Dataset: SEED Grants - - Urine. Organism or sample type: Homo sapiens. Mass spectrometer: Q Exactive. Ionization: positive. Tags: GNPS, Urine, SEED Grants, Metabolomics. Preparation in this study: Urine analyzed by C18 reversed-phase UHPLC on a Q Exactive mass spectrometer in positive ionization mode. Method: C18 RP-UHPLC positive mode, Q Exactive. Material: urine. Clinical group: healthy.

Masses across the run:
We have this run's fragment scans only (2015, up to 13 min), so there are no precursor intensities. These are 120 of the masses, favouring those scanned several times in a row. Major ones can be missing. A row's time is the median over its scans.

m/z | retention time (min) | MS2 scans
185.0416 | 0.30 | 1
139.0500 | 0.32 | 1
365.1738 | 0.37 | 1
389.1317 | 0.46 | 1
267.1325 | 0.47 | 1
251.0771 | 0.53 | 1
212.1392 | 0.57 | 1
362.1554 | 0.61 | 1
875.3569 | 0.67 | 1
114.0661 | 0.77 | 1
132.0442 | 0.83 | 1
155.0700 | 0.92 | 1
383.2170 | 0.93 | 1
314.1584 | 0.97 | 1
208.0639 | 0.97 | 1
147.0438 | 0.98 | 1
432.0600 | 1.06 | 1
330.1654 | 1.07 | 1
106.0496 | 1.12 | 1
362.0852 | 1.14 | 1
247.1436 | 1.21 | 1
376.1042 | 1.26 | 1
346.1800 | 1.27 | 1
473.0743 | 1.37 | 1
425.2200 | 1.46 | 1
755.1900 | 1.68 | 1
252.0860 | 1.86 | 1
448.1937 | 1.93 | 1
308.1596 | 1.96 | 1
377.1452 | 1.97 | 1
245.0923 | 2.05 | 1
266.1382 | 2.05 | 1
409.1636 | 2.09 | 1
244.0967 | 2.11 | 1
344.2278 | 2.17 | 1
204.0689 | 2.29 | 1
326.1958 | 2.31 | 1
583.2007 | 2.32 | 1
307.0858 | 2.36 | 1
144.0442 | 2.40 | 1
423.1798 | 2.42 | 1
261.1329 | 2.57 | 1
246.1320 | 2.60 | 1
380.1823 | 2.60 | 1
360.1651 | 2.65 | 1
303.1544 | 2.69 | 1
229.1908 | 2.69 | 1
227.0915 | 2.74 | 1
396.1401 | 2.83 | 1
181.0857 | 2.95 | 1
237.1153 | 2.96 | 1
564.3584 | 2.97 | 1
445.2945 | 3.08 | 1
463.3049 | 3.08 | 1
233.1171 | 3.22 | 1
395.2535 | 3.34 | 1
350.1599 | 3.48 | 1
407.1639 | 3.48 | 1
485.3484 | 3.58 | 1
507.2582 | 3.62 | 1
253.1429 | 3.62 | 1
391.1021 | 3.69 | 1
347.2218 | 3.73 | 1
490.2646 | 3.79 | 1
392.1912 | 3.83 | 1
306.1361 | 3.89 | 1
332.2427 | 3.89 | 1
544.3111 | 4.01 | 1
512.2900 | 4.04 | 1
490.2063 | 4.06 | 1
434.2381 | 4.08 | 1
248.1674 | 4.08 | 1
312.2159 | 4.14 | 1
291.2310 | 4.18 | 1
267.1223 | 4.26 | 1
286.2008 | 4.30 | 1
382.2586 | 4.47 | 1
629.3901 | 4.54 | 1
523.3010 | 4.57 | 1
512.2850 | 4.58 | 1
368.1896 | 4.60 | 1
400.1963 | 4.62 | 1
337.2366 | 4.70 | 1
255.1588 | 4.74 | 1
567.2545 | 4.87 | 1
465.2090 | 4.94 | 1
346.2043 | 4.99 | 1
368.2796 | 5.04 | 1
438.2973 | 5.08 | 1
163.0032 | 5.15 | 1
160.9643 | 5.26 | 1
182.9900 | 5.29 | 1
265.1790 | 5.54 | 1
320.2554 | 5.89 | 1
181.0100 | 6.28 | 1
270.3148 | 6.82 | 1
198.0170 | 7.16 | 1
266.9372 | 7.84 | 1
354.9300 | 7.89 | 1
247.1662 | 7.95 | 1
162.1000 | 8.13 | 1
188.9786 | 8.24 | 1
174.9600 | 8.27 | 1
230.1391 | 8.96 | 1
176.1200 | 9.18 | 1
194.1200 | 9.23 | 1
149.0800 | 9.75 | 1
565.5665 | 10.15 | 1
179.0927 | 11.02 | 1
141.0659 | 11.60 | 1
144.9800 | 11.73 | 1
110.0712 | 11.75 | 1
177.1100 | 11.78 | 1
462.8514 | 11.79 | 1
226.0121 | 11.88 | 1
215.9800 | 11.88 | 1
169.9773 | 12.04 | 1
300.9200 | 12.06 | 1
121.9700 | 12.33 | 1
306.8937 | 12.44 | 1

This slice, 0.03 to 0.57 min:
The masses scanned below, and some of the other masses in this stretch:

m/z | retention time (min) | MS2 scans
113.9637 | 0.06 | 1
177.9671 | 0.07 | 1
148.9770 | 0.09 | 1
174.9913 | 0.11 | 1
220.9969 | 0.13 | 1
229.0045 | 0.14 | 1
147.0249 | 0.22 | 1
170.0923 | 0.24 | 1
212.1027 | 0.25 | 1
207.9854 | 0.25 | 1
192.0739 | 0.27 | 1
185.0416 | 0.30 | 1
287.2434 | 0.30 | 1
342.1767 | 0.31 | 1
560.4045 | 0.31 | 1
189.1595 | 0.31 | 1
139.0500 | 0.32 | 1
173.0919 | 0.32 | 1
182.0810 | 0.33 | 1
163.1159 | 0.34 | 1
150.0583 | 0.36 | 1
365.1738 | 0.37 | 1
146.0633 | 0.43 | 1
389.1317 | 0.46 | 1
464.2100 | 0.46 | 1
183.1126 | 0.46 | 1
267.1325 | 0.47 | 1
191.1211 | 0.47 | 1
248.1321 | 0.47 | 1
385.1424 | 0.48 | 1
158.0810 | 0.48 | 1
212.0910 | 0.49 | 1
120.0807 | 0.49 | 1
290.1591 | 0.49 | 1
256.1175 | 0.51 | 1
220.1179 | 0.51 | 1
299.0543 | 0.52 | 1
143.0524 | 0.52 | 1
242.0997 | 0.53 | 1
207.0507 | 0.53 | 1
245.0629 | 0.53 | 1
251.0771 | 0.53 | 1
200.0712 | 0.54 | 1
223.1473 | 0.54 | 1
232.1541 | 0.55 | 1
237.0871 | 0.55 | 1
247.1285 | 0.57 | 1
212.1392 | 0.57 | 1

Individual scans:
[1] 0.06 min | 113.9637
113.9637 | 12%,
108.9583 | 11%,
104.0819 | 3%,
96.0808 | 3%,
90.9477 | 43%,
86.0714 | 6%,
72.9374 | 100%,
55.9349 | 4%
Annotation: Reads as iron adduct ion (FeC2H4NO+). Confidence 0.97.

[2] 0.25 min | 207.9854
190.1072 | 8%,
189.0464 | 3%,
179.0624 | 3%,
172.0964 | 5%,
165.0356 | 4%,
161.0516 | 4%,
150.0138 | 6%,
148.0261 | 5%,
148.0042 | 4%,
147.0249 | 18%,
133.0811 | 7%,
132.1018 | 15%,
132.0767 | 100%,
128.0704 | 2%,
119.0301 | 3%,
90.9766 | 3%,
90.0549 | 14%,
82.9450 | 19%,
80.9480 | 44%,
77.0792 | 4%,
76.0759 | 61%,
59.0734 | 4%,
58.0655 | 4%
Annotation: No confident formula. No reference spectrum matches.

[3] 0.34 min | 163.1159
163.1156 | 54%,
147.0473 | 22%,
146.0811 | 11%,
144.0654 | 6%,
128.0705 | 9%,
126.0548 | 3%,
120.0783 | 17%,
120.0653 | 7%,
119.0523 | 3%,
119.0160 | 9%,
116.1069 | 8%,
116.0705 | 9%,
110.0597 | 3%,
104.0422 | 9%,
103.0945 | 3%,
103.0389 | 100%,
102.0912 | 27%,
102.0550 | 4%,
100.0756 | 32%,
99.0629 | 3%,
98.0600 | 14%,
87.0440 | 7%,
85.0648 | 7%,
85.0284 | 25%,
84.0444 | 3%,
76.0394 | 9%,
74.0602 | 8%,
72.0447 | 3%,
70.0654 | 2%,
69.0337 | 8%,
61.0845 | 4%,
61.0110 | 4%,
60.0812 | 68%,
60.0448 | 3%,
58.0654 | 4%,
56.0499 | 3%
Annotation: Best ion formula, uncertain: C7H16NO3+. The selected precursor is its M+1 isotope peak. Confidence 0.88.

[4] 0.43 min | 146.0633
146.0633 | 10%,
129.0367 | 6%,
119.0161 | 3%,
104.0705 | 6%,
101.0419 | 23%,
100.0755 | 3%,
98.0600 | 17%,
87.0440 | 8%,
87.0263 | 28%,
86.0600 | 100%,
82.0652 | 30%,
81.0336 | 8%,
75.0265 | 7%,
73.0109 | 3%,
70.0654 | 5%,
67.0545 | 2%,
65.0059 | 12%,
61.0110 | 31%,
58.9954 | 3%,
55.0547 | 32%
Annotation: Ion formula C6H12NOS+; adduct and structure open. Confidence 1.00.

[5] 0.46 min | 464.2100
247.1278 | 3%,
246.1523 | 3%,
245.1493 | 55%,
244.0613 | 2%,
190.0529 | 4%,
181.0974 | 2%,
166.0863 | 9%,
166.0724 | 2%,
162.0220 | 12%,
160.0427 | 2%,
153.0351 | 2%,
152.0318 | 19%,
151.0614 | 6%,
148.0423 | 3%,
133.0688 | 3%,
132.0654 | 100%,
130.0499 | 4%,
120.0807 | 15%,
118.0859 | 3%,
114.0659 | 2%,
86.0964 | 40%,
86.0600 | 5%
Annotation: Low-mass fragments fit 151.0614 C6H7N4O+, 132.0654 C5H10NO3+, 120.0807 C8H10N+, 86.0964 C5H12N+, 86.0600 C4H8NO+. Possible markers: 86.0964 (leucine or isoleucine immonium). No confident formula. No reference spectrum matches.

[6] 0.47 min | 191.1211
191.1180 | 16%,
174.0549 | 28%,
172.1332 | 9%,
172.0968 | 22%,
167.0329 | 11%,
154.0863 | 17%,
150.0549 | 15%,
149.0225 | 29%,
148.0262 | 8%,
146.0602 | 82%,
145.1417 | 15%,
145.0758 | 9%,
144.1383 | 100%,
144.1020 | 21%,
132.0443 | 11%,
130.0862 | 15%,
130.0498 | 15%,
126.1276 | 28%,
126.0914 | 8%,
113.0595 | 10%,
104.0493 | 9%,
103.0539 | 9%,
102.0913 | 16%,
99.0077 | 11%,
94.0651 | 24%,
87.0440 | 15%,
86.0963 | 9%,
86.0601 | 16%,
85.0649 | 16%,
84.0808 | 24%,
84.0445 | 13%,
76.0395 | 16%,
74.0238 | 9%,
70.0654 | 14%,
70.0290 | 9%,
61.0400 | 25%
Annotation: Low-mass fragments fit 144.1383 C8H18NO+, 126.1276 C8H16N+, 102.0913 C5H12NO+, 85.0649 C5H9O+, 84.0808 C5H10N+. Possible markers: 84.0808 (lysine or pipecolate immonium). No confident formula. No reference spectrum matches.

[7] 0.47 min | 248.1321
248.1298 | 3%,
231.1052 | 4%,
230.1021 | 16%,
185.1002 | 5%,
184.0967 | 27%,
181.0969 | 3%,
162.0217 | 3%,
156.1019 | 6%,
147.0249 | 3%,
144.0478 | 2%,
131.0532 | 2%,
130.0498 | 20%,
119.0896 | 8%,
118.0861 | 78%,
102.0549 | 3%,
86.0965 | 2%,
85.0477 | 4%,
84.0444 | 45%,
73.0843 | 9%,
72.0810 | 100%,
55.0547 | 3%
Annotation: [M+H]+ of C10H18N2O5; best candidate, uncertain: gamma-glutamylvaline, CC(C)C(NC(=O)CCC(N)C(=O)O)C(=O)O. Confidence 0.64. Likely class: Carboxylic acids and derivatives. The selected precursor is its M+1 isotope peak.

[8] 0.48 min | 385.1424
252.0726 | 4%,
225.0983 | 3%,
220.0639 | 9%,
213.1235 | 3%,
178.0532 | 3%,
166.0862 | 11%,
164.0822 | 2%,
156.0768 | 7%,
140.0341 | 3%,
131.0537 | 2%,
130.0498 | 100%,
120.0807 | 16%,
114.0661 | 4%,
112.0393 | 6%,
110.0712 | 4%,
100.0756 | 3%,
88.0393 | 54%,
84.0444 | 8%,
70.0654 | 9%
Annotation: Best ion formula, uncertain: C17H25N2O6S+. Confidence 0.54.
Candidates for C17H24N2O6S [M+H]+, with the chance of each: 10% CC(=O)NC(CSCC(O)CO)C(=O)NC(Cc1ccccc1)C(=O)O (in silico); 90% other

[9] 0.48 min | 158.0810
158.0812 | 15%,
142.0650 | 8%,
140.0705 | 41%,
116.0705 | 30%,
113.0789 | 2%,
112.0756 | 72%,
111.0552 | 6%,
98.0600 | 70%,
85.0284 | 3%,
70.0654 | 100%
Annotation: Losses from the precursor: H2O to 140.0705, C2H2O to 116.0705, CH2O2 to 112.0756, C2H4O2 to 98.0600. Likely N-acetylproline, CC(=O)N1CCCC1C(=O)O (C7H11NO3, [M+H]+). Confidence 0.80. Likely class: Carboxylic acids and derivatives.
Candidates for C7H11NO3 [M+H]+, with the chance of each: 80% N-acetylproline, CC(=O)N1CCCC1C(=O)O; 20% other

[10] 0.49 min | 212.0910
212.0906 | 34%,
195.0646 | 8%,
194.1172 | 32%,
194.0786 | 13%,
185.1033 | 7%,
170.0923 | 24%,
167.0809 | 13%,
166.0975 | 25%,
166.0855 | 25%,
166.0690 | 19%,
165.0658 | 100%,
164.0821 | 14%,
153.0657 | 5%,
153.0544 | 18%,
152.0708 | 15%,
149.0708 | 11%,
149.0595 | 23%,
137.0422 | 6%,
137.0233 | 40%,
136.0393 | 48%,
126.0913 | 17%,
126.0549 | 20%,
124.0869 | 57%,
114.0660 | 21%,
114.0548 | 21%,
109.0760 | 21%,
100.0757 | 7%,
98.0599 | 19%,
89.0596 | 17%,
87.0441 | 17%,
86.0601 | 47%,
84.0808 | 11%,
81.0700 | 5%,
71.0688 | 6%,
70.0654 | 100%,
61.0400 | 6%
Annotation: Losses from the precursor: CH2O2 to 166.0855, C2H4O2 to 152.0708, C3H2O3 to 126.0913. Best ion formula, uncertain: C10H14NO4+. Confidence 0.56.

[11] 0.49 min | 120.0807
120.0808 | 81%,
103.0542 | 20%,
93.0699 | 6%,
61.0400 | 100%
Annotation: Losses from the precursor: NH3 to 103.0542. Ion formula C8H10N+; adduct and structure open.

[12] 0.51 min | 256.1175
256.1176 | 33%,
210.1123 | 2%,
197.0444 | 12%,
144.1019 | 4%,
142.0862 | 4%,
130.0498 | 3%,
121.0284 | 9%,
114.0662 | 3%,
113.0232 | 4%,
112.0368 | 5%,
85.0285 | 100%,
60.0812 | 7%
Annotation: Ion formula C12H18NO5+; adduct and structure open. Confidence 0.99.

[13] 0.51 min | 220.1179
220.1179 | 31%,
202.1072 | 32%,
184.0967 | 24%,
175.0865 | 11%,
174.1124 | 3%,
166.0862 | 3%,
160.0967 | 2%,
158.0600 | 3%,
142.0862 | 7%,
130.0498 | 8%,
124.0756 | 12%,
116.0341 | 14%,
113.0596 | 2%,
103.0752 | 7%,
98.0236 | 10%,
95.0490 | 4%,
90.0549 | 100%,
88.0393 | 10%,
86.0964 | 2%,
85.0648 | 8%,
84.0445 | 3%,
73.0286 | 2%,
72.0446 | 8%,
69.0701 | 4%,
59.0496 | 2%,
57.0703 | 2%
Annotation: Level 2: pantothenic acid | C9H17NO5 | [M+H]+ | CC(C)(CO)C(O)C(=O)NCCC(=O)O. Compound class: Organic oxygen compounds / Organooxygen compounds.

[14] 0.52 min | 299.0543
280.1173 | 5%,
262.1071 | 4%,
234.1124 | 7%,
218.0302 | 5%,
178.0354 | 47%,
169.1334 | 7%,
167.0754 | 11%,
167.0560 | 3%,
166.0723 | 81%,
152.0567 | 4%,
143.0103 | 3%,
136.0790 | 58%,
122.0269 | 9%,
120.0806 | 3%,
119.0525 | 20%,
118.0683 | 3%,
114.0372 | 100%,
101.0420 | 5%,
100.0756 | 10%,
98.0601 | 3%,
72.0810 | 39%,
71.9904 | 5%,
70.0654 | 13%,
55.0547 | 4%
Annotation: [M+H]+ of C9H18N2O3S3; best candidate, uncertain: Sulforaphane-cysteine, C[S+]([O-])CCCCNC(=S)SCC(N)C(=O)O. Confidence 0.50. Likely class: Carboxylic acids and derivatives.
Candidates for C9H18N2O3S3 [M+H]+, with the chance of each: 50% Sulforaphane-cysteine, C[S+]([O-])CCCCNC(=S)SCC(N)C(=O)O; 50% other

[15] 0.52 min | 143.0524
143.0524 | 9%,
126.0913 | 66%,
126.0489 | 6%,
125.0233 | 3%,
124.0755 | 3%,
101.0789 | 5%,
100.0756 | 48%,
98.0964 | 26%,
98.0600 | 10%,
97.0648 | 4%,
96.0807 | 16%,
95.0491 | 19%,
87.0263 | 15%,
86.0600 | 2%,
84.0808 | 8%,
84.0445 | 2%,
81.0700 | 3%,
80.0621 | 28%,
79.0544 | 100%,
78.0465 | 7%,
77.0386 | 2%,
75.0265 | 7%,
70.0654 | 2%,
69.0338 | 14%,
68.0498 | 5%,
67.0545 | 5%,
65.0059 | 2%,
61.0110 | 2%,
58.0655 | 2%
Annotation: Ion formula C7H11OS+; adduct and structure open. May be an in-source fragment. Confidence 0.95.

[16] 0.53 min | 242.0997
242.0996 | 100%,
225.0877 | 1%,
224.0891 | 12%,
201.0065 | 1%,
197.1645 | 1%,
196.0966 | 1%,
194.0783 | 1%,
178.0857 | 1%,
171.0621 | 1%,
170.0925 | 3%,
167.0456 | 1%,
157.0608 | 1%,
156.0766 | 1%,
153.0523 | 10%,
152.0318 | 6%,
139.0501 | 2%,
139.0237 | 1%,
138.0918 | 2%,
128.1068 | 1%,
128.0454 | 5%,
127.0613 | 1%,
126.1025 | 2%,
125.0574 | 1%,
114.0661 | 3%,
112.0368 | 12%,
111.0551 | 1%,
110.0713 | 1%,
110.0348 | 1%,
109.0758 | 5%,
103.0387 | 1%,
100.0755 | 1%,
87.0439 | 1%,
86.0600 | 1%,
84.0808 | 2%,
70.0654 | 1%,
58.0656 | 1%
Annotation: Elutes with scan 13, and together they fit one molecule, C9H17NO5, as [M+H]+ there and [M+Na]+ here. Losses from the precursor: H2O to 224.0891. [M+Na]+ of C9H17NO5; probably pantothenic acid, CC(C)(CO)C(O)C(=O)NCCC(=O)O or a near isomer. Confidence 0.73.
Candidates for C9H17NO5 [M+Na]+, with the chance of each: 40% pantothenic acid, CC(C)(CO)C(O)C(=O)NCCC(=O)O; 60% other

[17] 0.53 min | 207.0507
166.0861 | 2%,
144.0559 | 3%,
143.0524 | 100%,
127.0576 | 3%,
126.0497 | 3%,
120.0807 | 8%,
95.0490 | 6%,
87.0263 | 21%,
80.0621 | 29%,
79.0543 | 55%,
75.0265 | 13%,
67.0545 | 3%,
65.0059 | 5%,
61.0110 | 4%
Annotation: Likely formula C8H14O2S2 ([M+H]+, ion C8H15O2S2+). Confidence 0.74.

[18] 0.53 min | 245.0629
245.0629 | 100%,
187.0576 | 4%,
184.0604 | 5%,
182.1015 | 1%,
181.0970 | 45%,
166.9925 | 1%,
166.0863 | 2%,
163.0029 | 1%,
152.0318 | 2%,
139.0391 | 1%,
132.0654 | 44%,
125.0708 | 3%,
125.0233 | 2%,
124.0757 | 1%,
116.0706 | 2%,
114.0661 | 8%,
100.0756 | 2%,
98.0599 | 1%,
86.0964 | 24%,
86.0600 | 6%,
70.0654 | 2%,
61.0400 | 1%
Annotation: Low-mass fragments fit 125.0708 C6H9N2O+, 114.0661 C4H8N3O+, 86.0600 C4H8NO+. No confident formula. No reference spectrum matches.

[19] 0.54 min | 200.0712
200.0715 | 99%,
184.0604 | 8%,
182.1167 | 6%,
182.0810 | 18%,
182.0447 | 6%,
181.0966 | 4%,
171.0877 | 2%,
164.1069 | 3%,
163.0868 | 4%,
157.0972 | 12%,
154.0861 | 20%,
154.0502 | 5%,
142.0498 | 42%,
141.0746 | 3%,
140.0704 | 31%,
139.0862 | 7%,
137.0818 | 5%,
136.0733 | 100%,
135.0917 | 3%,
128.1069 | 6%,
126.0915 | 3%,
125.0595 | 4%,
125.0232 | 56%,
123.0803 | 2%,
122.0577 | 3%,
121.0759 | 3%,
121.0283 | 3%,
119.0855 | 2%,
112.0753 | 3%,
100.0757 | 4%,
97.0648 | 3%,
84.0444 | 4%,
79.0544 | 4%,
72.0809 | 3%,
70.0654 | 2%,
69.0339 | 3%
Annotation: Best ion formula, uncertain: C7H15NNaO2S+. This ion alone may not settle the call.

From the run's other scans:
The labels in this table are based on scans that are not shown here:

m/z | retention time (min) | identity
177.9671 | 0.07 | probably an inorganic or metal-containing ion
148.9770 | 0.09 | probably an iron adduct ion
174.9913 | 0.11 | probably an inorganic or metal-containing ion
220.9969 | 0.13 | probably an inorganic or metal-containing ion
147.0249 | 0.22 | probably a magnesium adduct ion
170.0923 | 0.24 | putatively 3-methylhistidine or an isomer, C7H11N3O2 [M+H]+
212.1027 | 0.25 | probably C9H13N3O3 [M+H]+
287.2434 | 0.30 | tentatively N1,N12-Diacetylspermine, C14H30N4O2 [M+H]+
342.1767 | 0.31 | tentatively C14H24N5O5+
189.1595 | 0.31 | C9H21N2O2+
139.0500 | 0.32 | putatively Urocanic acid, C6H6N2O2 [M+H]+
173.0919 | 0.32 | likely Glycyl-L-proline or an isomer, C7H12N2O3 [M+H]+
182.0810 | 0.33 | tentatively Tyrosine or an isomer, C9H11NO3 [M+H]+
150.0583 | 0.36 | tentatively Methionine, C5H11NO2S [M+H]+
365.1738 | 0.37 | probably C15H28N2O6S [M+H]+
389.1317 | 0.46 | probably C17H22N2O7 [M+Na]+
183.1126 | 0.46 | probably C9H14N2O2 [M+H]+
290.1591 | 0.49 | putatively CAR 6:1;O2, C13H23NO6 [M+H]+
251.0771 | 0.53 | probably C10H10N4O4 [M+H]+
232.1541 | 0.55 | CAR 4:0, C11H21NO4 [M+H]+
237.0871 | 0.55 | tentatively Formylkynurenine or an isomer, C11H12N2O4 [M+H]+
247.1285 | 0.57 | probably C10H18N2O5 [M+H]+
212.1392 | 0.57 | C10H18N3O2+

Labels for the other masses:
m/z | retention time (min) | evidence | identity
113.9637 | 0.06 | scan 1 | probably an iron adduct ion
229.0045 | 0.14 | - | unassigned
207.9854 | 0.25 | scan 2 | unassigned
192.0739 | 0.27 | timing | probably [M+Na]+ of the molecule that gives 170.0923 (putatively 3-methylhistidine or an isomer)
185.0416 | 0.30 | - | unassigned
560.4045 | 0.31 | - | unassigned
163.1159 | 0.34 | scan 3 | perhaps an isotope peak of C7H16NO3+
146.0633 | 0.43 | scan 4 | C6H12NOS+
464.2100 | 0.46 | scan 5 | unassigned
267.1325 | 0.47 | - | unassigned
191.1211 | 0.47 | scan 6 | unassigned
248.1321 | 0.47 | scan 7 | perhaps an isotope peak of C10H19N2O5+
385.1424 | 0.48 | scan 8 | tentatively C17H25N2O6S+
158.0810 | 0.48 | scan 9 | likely N-acetylproline, C7H11NO3 [M+H]+
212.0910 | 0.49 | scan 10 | tentatively C10H14NO4+
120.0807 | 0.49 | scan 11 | probably C8H10N+
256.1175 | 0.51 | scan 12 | C12H18NO5+
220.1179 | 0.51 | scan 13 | putatively pantothenic acid, C9H17NO5 [M+H]+
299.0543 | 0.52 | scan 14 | tentatively Sulforaphane-cysteine, C9H18N2O3S3 [M+H]+
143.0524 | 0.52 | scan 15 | C7H11OS+
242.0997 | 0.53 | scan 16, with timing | probably [M+Na]+ of the molecule that gives 220.1179 (putatively pantothenic acid)
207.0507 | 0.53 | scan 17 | probably C8H14O2S2 [M+H]+
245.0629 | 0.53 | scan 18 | unassigned
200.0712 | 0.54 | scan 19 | tentatively C7H15NNaO2S+
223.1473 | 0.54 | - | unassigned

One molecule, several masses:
- At 0.24 min, 2 masses probably come from one molecule, putatively 3-methylhistidine or an isomer (C7H11N3O2): 170.0923 [M+H]+ and 192.0739 [M+Na]+.
- At 0.51 min, 2 masses probably come from one molecule, putatively pantothenic acid (C9H17NO5): 220.1179 [M+H]+ and 242.0997 [M+Na]+.